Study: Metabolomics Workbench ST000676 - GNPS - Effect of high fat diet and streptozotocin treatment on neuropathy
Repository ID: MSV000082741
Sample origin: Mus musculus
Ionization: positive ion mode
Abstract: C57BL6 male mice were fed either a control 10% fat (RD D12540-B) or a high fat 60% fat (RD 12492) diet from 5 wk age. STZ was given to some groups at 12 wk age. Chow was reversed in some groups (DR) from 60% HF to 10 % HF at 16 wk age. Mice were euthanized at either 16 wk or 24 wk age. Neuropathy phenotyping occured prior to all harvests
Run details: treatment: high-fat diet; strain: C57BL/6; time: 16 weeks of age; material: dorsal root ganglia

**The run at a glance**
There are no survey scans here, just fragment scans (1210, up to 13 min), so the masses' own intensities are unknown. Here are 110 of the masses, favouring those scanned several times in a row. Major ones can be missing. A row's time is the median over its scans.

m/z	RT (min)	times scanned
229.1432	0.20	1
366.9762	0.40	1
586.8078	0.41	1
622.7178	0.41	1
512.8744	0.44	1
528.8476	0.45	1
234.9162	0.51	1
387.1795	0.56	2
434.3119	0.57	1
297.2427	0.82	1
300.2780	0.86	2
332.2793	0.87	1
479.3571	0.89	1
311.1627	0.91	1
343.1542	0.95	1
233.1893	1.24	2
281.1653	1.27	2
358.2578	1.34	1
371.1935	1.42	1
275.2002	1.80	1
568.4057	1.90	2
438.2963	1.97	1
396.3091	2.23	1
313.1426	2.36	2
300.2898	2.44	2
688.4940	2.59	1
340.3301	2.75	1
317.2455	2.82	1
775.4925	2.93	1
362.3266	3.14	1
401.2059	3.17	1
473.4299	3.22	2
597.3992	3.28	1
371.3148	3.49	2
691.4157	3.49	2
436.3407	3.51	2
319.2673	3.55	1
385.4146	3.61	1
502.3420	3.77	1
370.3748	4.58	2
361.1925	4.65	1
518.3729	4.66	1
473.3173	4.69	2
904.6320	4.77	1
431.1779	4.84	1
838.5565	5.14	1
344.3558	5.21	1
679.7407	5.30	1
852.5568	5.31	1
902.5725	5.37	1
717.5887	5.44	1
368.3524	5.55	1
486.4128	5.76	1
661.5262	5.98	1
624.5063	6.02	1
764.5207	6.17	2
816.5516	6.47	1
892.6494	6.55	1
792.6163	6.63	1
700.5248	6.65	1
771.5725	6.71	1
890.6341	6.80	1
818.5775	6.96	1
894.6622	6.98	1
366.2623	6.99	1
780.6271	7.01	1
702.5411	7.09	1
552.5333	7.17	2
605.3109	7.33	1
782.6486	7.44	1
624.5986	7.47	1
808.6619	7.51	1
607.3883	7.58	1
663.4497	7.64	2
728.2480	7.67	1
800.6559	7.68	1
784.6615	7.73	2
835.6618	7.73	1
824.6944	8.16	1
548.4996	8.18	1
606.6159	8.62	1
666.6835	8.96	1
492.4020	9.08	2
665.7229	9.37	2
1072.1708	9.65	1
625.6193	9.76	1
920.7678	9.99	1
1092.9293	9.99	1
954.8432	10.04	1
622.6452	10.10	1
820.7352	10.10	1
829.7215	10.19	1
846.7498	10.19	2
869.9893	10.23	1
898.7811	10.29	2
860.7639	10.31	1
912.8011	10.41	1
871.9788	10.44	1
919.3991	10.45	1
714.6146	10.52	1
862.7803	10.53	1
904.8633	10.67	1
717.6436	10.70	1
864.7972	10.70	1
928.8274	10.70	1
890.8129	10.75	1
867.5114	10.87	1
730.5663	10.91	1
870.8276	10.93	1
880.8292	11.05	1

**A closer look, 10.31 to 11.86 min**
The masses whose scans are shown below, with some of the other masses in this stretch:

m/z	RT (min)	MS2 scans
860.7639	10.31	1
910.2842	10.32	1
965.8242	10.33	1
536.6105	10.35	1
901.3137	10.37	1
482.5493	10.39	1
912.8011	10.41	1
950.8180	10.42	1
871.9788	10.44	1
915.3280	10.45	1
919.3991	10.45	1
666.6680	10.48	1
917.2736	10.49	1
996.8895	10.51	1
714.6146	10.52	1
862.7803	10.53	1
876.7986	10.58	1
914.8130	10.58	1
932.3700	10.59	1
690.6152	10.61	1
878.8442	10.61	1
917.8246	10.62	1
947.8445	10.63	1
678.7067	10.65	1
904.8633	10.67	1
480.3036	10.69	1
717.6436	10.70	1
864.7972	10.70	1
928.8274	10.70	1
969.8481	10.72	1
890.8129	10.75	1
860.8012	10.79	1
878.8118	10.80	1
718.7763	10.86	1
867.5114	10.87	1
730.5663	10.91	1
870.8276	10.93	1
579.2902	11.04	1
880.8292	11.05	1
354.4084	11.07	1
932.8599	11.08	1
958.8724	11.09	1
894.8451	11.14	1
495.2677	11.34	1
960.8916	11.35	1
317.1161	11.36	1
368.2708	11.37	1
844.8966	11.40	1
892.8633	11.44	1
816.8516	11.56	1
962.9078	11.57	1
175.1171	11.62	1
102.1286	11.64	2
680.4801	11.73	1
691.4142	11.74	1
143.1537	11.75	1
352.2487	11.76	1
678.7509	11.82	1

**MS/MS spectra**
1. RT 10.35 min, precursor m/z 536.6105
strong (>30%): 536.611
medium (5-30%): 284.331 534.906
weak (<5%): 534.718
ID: Ion C37H78N+, likely [M]+ of C37H78N; structure open.

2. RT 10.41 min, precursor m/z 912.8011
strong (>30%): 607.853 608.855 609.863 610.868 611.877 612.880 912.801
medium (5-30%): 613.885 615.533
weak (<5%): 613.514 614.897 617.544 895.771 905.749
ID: Composition C58H106NO6+; not identified further. A better scan would help confirm this. Much of the strong signal is not assigned to this ion.

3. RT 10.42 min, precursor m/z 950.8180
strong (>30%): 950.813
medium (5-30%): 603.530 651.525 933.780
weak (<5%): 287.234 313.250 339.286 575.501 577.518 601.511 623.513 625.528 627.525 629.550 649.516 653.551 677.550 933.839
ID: Composition C61H108NO6+; not identified further. Confidence 1.00. Likely class: Glycerolipids.
Peak assignments:
- m/z 950.813 C61H108NO6+ (precursor)
- m/z 677.550 C45H73O4+
- m/z 653.551 C43H73O4+
- m/z 651.525 C42H69NO4+•
- m/z 649.516 C43H69O4+
- m/z 629.550 C41H73O4+
- m/z 601.511 C38H67NO4+•
- m/z 577.518 C37H69O4+
- m/z 575.501 C37H67O4+

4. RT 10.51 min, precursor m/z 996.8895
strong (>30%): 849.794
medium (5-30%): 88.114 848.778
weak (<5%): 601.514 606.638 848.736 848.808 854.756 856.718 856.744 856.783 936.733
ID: Ion formula probably C64H118NO6+.
Peak assignments:
- m/z 856.744 C54H98NO6+
- m/z 849.794 C54H105O6+
- m/z 848.808 C54H106NO5+

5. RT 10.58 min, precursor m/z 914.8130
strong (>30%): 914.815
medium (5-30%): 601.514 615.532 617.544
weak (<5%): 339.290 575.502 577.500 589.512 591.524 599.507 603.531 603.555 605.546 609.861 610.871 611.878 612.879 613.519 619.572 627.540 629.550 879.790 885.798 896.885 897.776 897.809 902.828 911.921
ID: Composition C58H108NO6+; not identified further. A better scan would help confirm this.

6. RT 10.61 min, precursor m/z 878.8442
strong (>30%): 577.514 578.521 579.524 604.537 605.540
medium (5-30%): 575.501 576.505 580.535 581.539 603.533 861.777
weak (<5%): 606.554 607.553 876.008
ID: Ion formula probably C56H112NO5+. Much of the strong signal is not assigned to this ion.

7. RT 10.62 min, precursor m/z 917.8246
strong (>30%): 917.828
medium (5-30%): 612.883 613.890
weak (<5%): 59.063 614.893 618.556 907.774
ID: Composition C57H109N2O6+; not identified further. This ion alone may not settle the call.

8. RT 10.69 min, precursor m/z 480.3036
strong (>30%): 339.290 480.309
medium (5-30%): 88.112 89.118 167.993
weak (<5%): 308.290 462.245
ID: Ion formula probably C23H47NO7P+. Confidence 0.59.
Peak assignments:
- m/z 480.309 C23H47NO7P+ (precursor)
- m/z 339.290 C21H39O3+
- m/z 88.112 C5H14N+

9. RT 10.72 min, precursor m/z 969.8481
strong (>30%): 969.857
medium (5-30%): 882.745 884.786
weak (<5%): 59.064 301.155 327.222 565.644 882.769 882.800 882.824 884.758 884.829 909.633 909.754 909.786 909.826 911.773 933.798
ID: Ion formula probably C61H113N2O6+. This ion alone may not settle the call. Confidence 0.79.
Peak assignments:
- m/z 969.857 C61H113N2O6+ (precursor)
- m/z 909.826 C60H109O5+ (loss of CH4N2O)
- m/z 909.786 C59H105O6+ (loss of C2H8N2)
- m/z 884.786 C60H102NO3+
- m/z 884.758 C55H100N2O6+•
- m/z 882.824 C58H108NO4+ (loss of C3H5NO2)
- m/z 882.769 C57H102O6+•
- m/z 301.155 C17H21N2O3+

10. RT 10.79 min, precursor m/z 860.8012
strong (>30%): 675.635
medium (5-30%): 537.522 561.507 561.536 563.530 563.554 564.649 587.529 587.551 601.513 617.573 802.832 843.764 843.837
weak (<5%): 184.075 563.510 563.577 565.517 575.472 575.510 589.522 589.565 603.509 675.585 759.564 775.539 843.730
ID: Composition C55H106NO5+; not identified further. A better scan would help confirm this.

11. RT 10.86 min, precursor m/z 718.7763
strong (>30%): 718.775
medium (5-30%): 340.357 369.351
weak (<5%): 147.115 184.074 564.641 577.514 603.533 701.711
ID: Candidate ion formulas, none certain: C49H100NO+ 0.69. Under C49H100NO+: peaks explained: 564.641 C39H82N+, 340.357 C22H46NO+. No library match.

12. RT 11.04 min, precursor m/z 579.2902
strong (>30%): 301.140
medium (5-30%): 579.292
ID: Composition C32H44NaO8+; not identified further. A better scan would help confirm this. Confidence 0.92.
Peak assignments:
- m/z 579.292 C32H44NaO8+ (precursor)
- m/z 301.140 C16H22NaO4+

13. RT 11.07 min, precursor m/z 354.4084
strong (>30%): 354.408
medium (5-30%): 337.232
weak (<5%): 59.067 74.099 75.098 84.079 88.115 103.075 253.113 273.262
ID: Ion formula probably C24H52N+.

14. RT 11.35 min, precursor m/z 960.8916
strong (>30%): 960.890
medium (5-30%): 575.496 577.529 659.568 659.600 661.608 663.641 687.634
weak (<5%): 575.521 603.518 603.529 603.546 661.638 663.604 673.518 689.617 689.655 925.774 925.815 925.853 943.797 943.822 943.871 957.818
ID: Composition C61H118NO6+; not identified further.

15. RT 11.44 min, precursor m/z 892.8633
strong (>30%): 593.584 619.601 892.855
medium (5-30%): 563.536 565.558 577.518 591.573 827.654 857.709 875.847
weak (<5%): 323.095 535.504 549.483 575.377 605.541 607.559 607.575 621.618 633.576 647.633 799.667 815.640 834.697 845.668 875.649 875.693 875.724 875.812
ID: No formula scored well. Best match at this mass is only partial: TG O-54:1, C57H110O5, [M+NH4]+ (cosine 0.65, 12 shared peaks).

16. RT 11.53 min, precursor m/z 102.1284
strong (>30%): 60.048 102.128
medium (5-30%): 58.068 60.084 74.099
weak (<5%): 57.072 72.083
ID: Ion formula probably C6H16N+.

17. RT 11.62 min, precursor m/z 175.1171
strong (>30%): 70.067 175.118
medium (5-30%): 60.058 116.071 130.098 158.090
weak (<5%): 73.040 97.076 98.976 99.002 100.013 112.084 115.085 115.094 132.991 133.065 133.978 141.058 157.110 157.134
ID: Ion formula probably C6H15N4O2+. A better scan would help confirm this.

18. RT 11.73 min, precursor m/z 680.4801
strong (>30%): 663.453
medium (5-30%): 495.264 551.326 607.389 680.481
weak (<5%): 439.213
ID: [M+NH4]+ of C42H63O4P; probably Tris(2,4-di-tert-butylphenyl)phosphate, CC(C)(C)c1ccc(OP(=O)(Oc2ccc(C(C)(C)C)cc2C(C)(C)C)Oc2ccc(C(C)(C)C)cc2C(C)(C)C)c(C(C)(C)C)c1 or a near isomer. Confidence 0.78. Likely class: Organic phosphoric acids and derivatives.
Possible structures for C42H63O4P [M+NH4]+ (probability):
- Tris(2,4-di-tert-butylphenyl)phosphate, CC(C)(C)c1ccc(OP(=O)(Oc2ccc(C(C)(C)C)cc2C(C)(C)C)Oc2ccc(C(C)(C)C)cc2C(C)(C)C)c(C(C)(C)C)c1: 0.36
- tris(3,5-ditert-butylphenyl) phosphate, CC(C)(C)c1cc(OP(=O)(Oc2cc(C(C)(C)C)cc(C(C)(C)C)c2)Oc2cc(C(C)(C)C)cc(C(C)(C)C)c2)cc(C(C)(C)C)c1: 0.04
- something else: 0.60
Peak assignments:
- m/z 680.481 C42H67NO4P+ (precursor)
- m/z 663.453 C42H64O4P+ (loss of NH3)
- m/z 607.389 C38H56O4P+ (loss of C4H11N)
- m/z 551.326 C34H48O4P+
- m/z 495.264 C30H40O4P+

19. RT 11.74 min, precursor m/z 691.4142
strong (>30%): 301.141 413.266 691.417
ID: Composition C40H60NaO8+; not identified further. A better scan would help confirm this. Confidence 0.92.
Peak assignments:
- m/z 691.417 C40H60NaO8+ (precursor)
- m/z 301.141 C16H22NaO4+

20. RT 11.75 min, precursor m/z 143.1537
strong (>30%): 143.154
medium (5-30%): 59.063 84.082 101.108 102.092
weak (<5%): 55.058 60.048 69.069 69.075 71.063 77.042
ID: Ion formula probably C8H19N2+. A better scan would help confirm this.

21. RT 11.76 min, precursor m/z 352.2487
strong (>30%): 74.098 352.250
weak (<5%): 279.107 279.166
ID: Composition C20H34NO4+; not identified further. A better scan would help confirm this.

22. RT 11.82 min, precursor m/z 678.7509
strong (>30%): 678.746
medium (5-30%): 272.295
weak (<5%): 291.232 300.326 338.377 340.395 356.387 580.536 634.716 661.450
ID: Candidate ion formulas, none certain: C46H96NO+ 0.26. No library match.

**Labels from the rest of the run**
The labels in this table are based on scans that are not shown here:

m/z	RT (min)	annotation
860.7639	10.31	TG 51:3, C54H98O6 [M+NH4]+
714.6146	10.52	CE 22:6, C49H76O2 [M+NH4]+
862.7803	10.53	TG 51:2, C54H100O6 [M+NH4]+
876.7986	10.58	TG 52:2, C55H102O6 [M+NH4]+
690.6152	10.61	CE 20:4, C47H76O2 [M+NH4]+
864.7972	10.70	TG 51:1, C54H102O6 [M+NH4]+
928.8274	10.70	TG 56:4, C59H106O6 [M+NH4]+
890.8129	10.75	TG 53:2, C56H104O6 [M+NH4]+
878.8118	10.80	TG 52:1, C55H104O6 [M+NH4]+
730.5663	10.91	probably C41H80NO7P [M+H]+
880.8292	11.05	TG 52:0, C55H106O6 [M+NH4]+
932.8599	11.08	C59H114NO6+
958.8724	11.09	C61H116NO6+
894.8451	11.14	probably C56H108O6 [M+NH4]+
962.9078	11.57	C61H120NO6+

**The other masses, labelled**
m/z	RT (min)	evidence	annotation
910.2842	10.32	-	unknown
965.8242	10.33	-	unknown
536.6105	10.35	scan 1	probably C37H78N [M]+
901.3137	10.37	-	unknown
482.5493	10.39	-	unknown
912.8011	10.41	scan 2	probably C58H106NO6+ (the spectrum may be mixed)
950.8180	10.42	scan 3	C61H108NO6+
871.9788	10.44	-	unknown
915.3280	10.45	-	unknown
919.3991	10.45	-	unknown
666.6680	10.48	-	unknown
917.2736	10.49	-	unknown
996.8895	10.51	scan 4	tentatively C64H118NO6+
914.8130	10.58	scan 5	probably C58H108NO6+
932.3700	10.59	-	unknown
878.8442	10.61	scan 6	tentatively C56H112NO5+ (the spectrum may be mixed)
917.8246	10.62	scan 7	probably C57H109N2O6+
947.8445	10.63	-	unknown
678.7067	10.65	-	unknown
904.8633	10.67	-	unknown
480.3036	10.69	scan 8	tentatively C23H47NO7P+
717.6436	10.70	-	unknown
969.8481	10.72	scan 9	tentatively C61H113N2O6+
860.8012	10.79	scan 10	probably C55H106NO5+
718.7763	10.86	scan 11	unknown
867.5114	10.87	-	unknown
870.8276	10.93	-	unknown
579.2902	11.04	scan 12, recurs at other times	probably C32H44NaO8+ (perhaps background, or a peak's tail)
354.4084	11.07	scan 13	tentatively C24H52N+
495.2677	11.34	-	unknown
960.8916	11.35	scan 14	probably C61H118NO6+
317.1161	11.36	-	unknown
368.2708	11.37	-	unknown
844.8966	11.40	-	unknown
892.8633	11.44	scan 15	unknown
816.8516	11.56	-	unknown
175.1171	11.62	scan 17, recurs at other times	tentatively C6H15N4O2+ (perhaps background, or a peak's tail)
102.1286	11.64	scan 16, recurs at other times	tentatively C6H16N+ (perhaps background, or a peak's tail)
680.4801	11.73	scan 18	likely Tris(2,4-di-tert-butylphenyl)phosphate or an isomer, C42H63O4P [M+NH4]+, usually a lab contaminant
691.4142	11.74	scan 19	probably C40H60NaO8+
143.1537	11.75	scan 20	tentatively C8H19N2+
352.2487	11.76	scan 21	probably C20H34NO4+
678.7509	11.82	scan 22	unknown